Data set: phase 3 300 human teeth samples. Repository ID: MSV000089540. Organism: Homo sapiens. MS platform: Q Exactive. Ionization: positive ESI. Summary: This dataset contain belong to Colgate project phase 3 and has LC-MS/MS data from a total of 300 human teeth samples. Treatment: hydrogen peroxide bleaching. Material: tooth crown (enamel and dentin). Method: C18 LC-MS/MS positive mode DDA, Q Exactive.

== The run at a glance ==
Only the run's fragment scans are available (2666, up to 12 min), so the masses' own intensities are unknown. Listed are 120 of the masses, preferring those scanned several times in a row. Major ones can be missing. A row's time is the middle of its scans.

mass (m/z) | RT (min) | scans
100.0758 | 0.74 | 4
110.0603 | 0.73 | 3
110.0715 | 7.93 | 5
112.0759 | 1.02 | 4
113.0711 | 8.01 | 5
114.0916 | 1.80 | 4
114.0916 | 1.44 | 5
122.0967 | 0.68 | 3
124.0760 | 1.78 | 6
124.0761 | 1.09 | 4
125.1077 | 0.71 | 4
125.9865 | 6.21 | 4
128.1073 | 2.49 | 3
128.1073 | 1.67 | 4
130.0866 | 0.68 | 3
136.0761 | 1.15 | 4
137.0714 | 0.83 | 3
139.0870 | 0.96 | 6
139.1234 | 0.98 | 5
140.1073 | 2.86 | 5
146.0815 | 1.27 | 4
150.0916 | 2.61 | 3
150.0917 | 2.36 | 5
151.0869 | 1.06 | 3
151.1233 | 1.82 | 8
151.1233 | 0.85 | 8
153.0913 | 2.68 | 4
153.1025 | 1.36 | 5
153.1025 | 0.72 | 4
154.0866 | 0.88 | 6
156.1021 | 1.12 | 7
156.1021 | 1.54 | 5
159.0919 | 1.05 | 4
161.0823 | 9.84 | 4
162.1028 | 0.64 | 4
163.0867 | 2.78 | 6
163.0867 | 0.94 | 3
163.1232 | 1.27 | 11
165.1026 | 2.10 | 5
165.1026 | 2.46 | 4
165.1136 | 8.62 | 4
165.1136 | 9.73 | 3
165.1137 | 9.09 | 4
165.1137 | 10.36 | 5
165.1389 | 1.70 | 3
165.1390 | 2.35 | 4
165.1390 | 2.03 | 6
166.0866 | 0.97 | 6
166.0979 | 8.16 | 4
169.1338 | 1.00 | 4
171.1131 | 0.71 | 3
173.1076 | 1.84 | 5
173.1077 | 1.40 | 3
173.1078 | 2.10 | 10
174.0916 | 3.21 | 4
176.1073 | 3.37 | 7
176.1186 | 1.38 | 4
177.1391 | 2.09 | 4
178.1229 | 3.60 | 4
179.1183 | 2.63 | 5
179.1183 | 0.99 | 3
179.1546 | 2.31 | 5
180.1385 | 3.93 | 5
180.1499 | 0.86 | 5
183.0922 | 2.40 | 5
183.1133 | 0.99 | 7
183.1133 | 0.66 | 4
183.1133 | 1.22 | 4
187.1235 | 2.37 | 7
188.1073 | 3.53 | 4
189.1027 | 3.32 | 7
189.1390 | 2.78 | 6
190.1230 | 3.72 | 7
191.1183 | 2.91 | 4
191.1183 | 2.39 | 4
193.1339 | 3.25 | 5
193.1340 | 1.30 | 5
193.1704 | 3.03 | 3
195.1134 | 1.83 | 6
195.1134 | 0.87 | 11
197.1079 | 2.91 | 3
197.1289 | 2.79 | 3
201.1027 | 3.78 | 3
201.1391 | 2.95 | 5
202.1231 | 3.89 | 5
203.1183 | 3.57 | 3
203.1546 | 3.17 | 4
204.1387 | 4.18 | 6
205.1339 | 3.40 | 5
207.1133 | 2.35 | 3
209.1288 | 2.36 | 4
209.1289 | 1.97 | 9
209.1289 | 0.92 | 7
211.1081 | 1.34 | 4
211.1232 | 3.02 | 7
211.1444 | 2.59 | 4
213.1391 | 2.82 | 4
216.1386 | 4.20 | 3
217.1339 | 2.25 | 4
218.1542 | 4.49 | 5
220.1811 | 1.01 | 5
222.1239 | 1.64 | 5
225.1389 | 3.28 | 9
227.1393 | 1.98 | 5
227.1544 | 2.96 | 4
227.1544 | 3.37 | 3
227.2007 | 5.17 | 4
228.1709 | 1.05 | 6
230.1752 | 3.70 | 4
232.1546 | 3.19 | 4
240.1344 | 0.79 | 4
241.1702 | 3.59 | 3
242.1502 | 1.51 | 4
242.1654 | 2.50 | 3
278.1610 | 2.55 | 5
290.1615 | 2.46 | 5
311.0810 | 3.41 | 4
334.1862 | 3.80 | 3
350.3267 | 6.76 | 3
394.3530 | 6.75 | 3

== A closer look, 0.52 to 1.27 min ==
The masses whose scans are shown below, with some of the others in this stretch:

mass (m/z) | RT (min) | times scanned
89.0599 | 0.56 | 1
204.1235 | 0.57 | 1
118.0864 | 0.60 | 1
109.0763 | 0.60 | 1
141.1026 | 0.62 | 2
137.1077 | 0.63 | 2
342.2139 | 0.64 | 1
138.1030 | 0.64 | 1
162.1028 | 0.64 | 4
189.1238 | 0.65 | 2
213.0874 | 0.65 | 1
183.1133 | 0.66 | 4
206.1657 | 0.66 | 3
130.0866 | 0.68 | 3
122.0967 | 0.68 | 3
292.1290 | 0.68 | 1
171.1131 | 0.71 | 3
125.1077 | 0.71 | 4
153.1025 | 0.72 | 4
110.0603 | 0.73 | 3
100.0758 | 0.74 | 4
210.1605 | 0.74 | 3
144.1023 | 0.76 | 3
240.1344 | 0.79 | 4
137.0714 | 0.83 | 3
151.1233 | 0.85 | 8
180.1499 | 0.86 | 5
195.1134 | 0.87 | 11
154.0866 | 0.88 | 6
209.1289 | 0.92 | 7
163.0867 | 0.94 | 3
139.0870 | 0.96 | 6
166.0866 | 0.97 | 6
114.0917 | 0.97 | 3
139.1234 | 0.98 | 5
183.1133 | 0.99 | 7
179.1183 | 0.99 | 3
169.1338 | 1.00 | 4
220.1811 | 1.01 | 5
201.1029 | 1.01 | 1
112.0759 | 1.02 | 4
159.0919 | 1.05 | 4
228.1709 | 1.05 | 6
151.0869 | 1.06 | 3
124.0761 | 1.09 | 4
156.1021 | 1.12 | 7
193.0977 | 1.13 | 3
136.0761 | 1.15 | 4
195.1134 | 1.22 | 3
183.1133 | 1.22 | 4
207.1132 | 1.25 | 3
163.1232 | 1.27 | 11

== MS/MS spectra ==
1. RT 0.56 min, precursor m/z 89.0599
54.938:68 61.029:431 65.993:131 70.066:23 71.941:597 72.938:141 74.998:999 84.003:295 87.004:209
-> C4H9O2+; most likely C4H8O2 as [M+H]+. No structure assigned. Some main peaks are unassigned, so the spectrum may be mixed.

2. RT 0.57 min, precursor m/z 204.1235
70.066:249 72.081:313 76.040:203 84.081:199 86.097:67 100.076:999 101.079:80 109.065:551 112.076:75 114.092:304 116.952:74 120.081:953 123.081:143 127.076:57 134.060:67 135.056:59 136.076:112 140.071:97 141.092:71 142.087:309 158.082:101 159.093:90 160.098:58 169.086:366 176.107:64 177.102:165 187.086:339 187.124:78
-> Ranked ion formulas (unconfirmed): C9H18NO4+ 0.73. Under C9H18NO4+: peaks explained: 169.086 C9H13O3+, 160.098 C7H14NO3+, 158.082 C7H12NO3+, 142.087 C7H12NO2+, 141.092 C8H13O2+, 140.071 C7H10NO2+, 136.076 C8H10NO+, 134.060 C8H8NO+, 127.076 C7H11O2+, 123.081 C8H11O+, 120.081 C8H10N+, 114.092 C6H12NO+, 112.076 C6H10NO+, 109.065 C7H9O+, 100.076 C5H10NO+, 86.097 C5H12N+, 84.081 C5H10N+, 76.040 C2H6NO2+, 72.081 C4H10N+, 70.066 C4H8N+. Neutral losses: H2O + NH3 to 169.086, C2H6O to 158.082, C5H8O4 to 72.081.

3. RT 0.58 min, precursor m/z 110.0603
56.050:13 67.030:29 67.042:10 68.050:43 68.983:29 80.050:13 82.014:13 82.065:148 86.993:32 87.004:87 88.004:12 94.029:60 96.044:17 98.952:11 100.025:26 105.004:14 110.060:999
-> C6H8NO+; most likely C6H7NO as [M+H]+. No structure assigned. Estimated probability 0.77.
Fragment ions: 110.060: precursor; 96.044: C5H6NO+ (CH2 lost); 94.029: C5H4NO+ (CH4 lost); 82.065: C5H8N+ (CO lost); 80.050: C5H6N+ (CH2O lost); 68.050: C4H6N+ (C2H2O lost); 56.050: C3H6N+ (C3H2O lost)

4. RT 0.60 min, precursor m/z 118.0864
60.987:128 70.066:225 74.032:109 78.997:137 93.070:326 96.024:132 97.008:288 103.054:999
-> Best ion formula, uncertain: C5H12NO2+. Some main peaks are unassigned, so the spectrum may be mixed.

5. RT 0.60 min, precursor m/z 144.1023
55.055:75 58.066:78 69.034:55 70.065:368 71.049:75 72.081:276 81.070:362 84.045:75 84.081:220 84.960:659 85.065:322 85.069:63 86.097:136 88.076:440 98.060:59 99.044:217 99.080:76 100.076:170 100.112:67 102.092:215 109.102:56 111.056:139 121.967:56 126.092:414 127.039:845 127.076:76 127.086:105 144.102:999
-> Composition C7H14NO2+; not identified further. Estimated probability 0.94.
Fragment ions: 144.102: precursor; 127.076: C7H11O2+ (NH3 lost); 126.092: C7H12NO+ (H2O lost); 102.092: C5H12NO+ (C2H2O lost); 100.112: C6H14N+ (CO2 lost); 100.076: C5H10NO+ (C2H4O lost); 99.080: C6H11O+ (CH3NO lost); 99.044: C5H7O2+ (C2H7N lost); 98.060: C5H8NO+ (C2H6O lost); 88.076: C4H10NO+ (C3H4O lost); 86.097: C5H12N+ (C2H2O2 lost); 85.065: C5H9O+ (C2H5NO lost); 84.081: C5H10N+ (C2H4O2 lost); 84.045: C4H6NO+ (C3H8O lost); 81.070: C6H9+ (CH5NO2 lost); 72.081: C4H10N+ (C3H4O2 lost); 71.049: C4H7O+ (C3H7NO lost); 70.065: C4H8N+ (C3H6O2 lost); 69.034: C4H5O+ (C3H9NO lost); 58.066: C3H8N+ (C4H6O2 lost); 55.055: C4H7+ (C3H7NO2 lost)

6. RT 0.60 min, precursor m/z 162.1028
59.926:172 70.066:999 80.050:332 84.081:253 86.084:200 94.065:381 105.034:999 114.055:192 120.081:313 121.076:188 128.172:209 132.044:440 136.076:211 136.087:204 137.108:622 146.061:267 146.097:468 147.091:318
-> Best ion formula, uncertain: C9H12N3+. Some main peaks are unassigned, so the spectrum may be mixed.

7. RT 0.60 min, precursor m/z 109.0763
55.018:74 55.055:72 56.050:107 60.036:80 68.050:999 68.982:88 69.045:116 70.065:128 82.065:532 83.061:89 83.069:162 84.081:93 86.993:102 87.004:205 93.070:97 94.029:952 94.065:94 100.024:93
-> Best ion formula, uncertain: C6H9N2+. May be an in-source fragment. Estimated probability 0.80.
Fragment ions: 83.061: C4H7N2+ (C2H2 lost); 82.065: C5H8N+ (HCN lost); 70.065: C4H8N+ (C2HN lost); 69.045: C3H5N2+ (C3H4 lost); 68.050: C4H6N+ (C2H3N lost); 56.050: C3H6N+ (C3H3N lost); 55.055: C4H7+ (C2H2N2 lost)

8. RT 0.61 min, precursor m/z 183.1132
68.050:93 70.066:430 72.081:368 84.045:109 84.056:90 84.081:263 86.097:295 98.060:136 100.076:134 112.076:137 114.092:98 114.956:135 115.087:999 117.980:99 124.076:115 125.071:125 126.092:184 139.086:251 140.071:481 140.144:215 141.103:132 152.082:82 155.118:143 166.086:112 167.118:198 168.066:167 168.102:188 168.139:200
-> C9H15N2O2+; most likely C9H14N2O2 as [M+H]+. No structure assigned. Estimated probability 0.73.
Fragment ions: 166.086: C9H12NO2+ (NH3 lost); 155.118: C8H15N2O+ (CO lost); 141.103: C7H13N2O+ (C2H2O lost); 140.071: C7H10NO2+ (C2H5N lost); 139.086: C7H11N2O+ (C2H4O lost); 126.092: C7H12NO+ (C2H3NO lost); 125.071: C6H9N2O+ (C3H6O lost); 124.076: C7H10NO+ (C2H5NO lost); 115.087: C5H11N2O+ (C4H4O lost); 114.092: C6H12NO+ (C3H3NO lost); 112.076: C6H10NO+ (C3H5NO lost); 100.076: C5H10NO+ (C4H5NO lost); 98.060: C5H8NO+ (C4H7NO lost); 86.097: C5H12N+ (C4H3NO2 lost); 84.081: C5H10N+ (C4H5NO2 lost); 84.045: C4H6NO+ (C5H9NO lost); 72.081: C4H10N+; 70.066: C4H8N+; 68.050: C4H6N+

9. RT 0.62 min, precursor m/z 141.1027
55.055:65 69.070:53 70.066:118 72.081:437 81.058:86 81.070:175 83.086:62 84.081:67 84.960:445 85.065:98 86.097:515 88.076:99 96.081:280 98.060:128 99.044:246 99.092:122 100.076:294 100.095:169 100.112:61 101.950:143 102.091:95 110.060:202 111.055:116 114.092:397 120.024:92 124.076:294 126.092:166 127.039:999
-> Best ion formula, uncertain: C7H13N2O+. Estimated probability 0.88.
Fragment ions: 124.076: C7H10NO+ (NH3 lost); 114.092: C6H12NO+ (HCN lost); 111.055: C5H7N2O+ (C2H6 lost); 110.060: C6H8NO+ (CH5N lost); 102.091: C5H12NO+ (C2HN lost); 100.076: C5H10NO+ (C2H3N lost); 99.092: C5H11N2+ (C2H2O lost); 98.060: C5H8NO+ (C2H5N lost); 96.081: C6H10N+ (CH3NO lost); 88.076: C4H10NO+ (C3H3N lost); 86.097: C5H12N+ (C2HNO lost); 85.065: C5H9O+ (C2H4N2 lost); 84.081: C5H10N+ (C2H3NO lost); 83.086: C6H11+ (CH2N2O lost); 81.070: C6H9+ (CH4N2O lost); 72.081: C4H10N+ (C3H3NO lost); 70.066: C4H8N+ (C3H5NO lost); 69.070: C5H9+ (C2H4N2O lost); 55.055: C4H7+ (C3H6N2O lost)

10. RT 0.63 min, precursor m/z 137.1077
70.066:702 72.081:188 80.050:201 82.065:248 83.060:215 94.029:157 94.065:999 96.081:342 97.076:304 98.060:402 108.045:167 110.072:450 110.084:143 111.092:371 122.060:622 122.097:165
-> Best ion formula, uncertain: C8H13N2+. Estimated probability 0.80.
Fragment ions: 111.092: C6H11N2+ (C2H2 lost); 97.076: C5H9N2+ (C3H4 lost); 96.081: C6H10N+ (C2H3N lost); 94.065: C6H8N+ (C2H5N lost); 83.060: C4H7N2+ (C4H6 lost); 82.065: C5H8N+ (C3H5N lost); 80.050: C5H6N+ (C3H7N lost); 72.081: C4H10N+ (C4H3N lost); 70.066: C4H8N+ (C4H5N lost)

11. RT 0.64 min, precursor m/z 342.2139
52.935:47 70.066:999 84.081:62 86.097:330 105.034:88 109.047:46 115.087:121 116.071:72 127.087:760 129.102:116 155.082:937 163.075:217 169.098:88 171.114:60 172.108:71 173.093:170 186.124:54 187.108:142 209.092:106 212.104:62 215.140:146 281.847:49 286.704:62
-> C15H28N5O4+; most likely C15H27N5O4 as [M+H]+. No structure assigned. Estimated probability 0.87.
Fragment ions: 215.140: C10H19N2O3+; 212.104: C9H14N3O3+; 209.092: C10H13N2O3+; 187.108: C8H15N2O3+; 186.124: C8H16N3O2+; 173.093: C7H13N2O3+; 172.108: C7H14N3O2+; 171.114: C8H15N2O2+; 169.098: C8H13N2O2+; 163.075: C10H11O2+; 155.082: C7H11N2O2+; 129.102: C6H13N2O+; 127.087: C6H11N2O+; 116.071: C5H10NO2+; 115.087: C5H11N2O+; 105.034: C7H5O+; 86.097: C5H12N+; 84.081: C5H10N+; 70.066: C4H8N+

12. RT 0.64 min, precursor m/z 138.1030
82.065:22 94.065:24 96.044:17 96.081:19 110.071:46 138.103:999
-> C7H12N3+; most likely C7H11N3 as [M+H]+. No structure assigned. Estimated probability 0.89.
Chance of each structure for C7H11N3 [M+H]+: 3-cyclopropyl-1-methylpyrazol-5-amine, Cn1nc(C2CC2)cc1N: 0.05; 3-methyl-7,8-dihydro-6H-pyrazolo[1,2-a][1,2,4]triazine, CC1=CN2CCCN2C=N1: 0.04; 4,5,6,7-tetrahydro-1H-benzimidazol-2-amine, Nc1nc2c([nH]1)CCCC2: 0.03; none of these: 0.88
Fragment ions: 138.103: precursor; 110.071: C5H8N3+ (C2H4 lost); 96.081: C6H10N+ (CH2N2 lost); 94.065: C6H8N+ (CH4N2 lost); 82.065: C5H8N+ (C2H4N2 lost)

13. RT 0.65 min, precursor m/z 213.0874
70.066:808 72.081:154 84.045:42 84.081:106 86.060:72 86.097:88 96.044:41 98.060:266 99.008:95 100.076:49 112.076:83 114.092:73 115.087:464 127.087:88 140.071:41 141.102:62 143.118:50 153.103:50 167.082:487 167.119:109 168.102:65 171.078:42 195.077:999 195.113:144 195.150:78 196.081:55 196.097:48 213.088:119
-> [M+H]+ of C9H12N2O4; a weak lead is 4-oxo-4-[(2-oxopiperidin-3-yl)amino]but-2-enoic acid, O=C(O)C=CC(=O)NC1CCCNC1=O or something close to it. Estimated probability 0.51. Class: Carboxylic acids and derivatives.
Chance of each structure for C9H12N2O4 [M+H]+: 4-oxo-4-[(2-oxopiperidin-3-yl)amino]but-2-enoic acid, O=C(O)C=CC(=O)NC1CCCNC1=O: 0.20; none of these: 0.80
Fragment ions: 213.088: precursor; 195.077: C9H11N2O3+ (H2O lost); 171.078: C7H11N2O3+ (C2H2O lost); 167.082: C8H11N2O2+ (CH2O2 lost); 141.102: C7H13N2O+ (C2O3 lost); 140.071: C7H10NO2+ (C2H3NO2 lost); 127.087: C6H11N2O+ (C3H2O3 lost); 115.087: C5H11N2O+ (C4H2O3 lost); 114.092: C6H12NO+ (C3HNO3 lost); 112.076: C6H10NO+; 100.076: C5H10NO+; 99.008: C4H3O3+; 98.060: C5H8NO+; 96.044: C5H6NO+; 86.060: C4H8NO+; 84.081: C5H10N+; 84.045: C4H6NO+; 72.081: C4H10N+; 70.066: C4H8N+

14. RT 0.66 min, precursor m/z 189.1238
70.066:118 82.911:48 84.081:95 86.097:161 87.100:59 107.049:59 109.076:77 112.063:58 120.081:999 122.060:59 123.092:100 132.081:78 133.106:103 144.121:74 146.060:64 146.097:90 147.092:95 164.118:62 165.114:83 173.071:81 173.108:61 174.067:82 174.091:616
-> Composition C8H17N2O3+; not identified further.

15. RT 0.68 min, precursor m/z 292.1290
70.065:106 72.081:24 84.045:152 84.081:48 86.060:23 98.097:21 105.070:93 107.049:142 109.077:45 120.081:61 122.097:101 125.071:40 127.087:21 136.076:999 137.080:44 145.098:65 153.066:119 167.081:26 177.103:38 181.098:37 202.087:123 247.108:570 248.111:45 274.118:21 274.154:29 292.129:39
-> Best ion formula, uncertain: C14H18N3O4+. Estimated probability 0.76. Class: Carboxylic acids and derivatives.
Fragment ions: 292.129: precursor; 247.108: C13H15N2O3+ (CH3NO lost); 202.087: C12H12NO2+ (C2H6N2O2 lost); 153.066: C7H9N2O2+; 145.098: C6H13N2O2+; 136.076: C8H10NO+; 122.097: C8H12N+; 120.081: C8H10N+; 109.077: C6H9N2+; 107.049: C7H7O+; 105.070: C8H9+; 84.081: C5H10N+; 84.045: C4H6NO+; 70.065: C4H8N+

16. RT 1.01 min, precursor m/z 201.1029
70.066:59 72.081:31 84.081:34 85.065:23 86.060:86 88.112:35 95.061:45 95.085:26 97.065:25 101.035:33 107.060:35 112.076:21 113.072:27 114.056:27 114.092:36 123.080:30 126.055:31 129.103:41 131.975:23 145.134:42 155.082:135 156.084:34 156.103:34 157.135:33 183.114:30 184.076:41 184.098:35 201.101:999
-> Neutral losses: NH3 to 184.076. By mass alone: 123.080 C8H11O+, 107.060 C6H7N2+, 97.065 C6H9O+, 95.085 C7H11+, 95.061 C5H7N2+, 85.065 C5H9O+.

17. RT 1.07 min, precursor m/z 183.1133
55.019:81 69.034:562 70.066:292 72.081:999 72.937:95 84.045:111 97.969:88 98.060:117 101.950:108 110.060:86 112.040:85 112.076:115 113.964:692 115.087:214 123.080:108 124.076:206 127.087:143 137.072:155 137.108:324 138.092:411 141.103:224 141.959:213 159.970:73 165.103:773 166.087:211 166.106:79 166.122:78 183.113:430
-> Composition C9H15N2O2+; not identified further. Estimated probability 0.99.
Fragment ions: 183.113: precursor; 166.087: C9H12NO2+ (NH3 lost); 165.103: C9H13N2O+ (H2O lost); 141.103: C7H13N2O+ (C2H2O lost); 138.092: C8H12NO+ (CH3NO lost); 137.108: C8H13N2+ (CH2O2 lost); 137.072: C7H9N2O+ (C2H6O lost); 127.087: C6H11N2O+ (C3H4O lost); 124.076: C7H10NO+ (C2H5NO lost); 123.080: C8H11O+ (CH4N2O lost); 115.087: C5H11N2O+ (C4H4O lost); 112.076: C6H10NO+ (C3H5NO lost); 112.040: C5H6NO2+ (C4H9N lost); 110.060: C6H8NO+ (C3H7NO lost); 98.060: C5H8NO+ (C4H7NO lost); 84.045: C4H6NO+ (C5H9NO lost); 72.081: C4H10N+; 70.066: C4H8N+; 69.034: C4H5O+; 55.019: C3H3O+

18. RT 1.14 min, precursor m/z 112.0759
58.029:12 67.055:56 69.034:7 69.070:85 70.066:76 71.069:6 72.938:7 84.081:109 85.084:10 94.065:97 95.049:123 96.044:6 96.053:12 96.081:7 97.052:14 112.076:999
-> Composition C6H10NO+; not identified further. Estimated probability 1.00.
Fragment ions: 112.076: precursor; 96.044: C5H6NO+ (CH4 lost); 95.049: C6H7O+ (NH3 lost); 94.065: C6H8N+ (H2O lost); 84.081: C5H10N+ (CO lost); 70.066: C4H8N+ (C2H2O lost); 69.070: C5H9+ (HNCO lost); 69.034: C4H5O+ (C2H5N lost); 67.055: C5H7+ (CH3NO lost); 58.029: C2H4NO+ (C4H6 lost)

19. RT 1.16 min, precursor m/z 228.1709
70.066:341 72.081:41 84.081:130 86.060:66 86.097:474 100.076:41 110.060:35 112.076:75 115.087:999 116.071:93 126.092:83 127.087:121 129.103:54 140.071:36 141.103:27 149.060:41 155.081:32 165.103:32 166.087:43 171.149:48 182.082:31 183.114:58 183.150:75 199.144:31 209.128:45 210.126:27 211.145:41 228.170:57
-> Composition C11H22N3O2+; not identified further. Estimated probability 0.97.
Fragment ions: 228.170: precursor; 211.145: C11H19N2O2+ (NH3 lost); 183.150: C10H19N2O+ (CH3NO lost); 183.114: C9H15N2O2+ (C2H7N lost); 171.149: C9H19N2O+ (C2H3NO lost); 129.103: C6H13N2O+ (C5H9NO lost); 127.087: C6H11N2O+; 126.092: C7H12NO+; 116.071: C5H10NO2+; 115.087: C5H11N2O+; 112.076: C6H10NO+; 100.076: C5H10NO+; 86.097: C5H12N+; 86.060: C4H8NO+; 84.081: C5H10N+; 72.081: C4H10N+; 70.066: C4H8N+

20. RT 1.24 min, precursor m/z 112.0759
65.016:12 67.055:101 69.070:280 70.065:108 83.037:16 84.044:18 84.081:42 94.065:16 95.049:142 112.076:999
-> Composition C6H10NO+; not identified further. Estimated probability 1.00.
Fragment ions: 112.076: precursor; 95.049: C6H7O+ (NH3 lost); 94.065: C6H8N+ (H2O lost); 84.081: C5H10N+ (CO lost); 84.044: C4H6NO+ (C2H4 lost); 70.065: C4H8N+ (C2H2O lost); 69.070: C5H9+ (HNCO lost); 67.055: C5H7+ (CH3NO lost)

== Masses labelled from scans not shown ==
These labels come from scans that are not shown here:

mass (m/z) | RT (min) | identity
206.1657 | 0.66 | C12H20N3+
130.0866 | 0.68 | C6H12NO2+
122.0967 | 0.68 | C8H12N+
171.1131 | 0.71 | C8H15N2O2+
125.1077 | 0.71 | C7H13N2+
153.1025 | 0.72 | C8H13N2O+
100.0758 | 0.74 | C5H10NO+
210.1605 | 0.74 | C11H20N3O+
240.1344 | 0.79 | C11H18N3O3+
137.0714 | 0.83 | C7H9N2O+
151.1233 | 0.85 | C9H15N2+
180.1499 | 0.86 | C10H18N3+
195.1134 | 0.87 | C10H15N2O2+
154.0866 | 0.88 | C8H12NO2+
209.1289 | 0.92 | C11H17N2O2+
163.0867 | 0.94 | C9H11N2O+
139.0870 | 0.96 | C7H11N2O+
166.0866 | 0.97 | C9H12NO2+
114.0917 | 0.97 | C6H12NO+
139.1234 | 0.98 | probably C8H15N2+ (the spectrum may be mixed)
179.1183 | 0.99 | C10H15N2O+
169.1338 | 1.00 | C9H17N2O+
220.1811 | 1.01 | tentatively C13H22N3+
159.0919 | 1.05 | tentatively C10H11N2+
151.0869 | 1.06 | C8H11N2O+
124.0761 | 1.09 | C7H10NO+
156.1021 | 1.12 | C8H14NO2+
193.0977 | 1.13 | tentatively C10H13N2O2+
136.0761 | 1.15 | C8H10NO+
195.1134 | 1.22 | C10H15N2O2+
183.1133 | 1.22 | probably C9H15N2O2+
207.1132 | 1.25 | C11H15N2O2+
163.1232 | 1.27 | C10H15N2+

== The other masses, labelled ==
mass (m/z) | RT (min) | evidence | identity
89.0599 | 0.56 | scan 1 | probably C4H8O2 [M+H]+ (the spectrum may be mixed)
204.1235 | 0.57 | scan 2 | unlabelled
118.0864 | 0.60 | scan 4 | tentatively C5H12NO2+ (the spectrum may be mixed)
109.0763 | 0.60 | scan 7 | tentatively C6H9N2+
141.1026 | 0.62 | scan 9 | tentatively C7H13N2O+
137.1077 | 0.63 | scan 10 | tentatively C8H13N2+
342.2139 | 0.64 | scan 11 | probably C15H27N5O4 [M+H]+
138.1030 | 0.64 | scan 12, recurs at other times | probably C7H11N3 [M+H]+ (perhaps background, or a peak's tail)
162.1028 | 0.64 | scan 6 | tentatively C9H12N3+ (the spectrum may be mixed)
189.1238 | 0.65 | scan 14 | probably C8H17N2O3+
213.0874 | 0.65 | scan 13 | tentatively 4-oxo-4-[(2-oxopiperidin-3-yl)amino]but-2-enoic acid or an isomer, C9H12N2O4 [M+H]+
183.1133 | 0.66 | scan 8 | probably C9H14N2O2 [M+H]+
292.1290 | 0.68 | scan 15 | tentatively C14H18N3O4+
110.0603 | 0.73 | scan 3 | probably C6H7NO [M+H]+
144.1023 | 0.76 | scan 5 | C7H14NO2+
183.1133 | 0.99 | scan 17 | C9H15N2O2+
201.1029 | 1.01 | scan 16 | unlabelled
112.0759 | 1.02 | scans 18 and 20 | C6H10NO+
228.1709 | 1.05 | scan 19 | C11H22N3O2+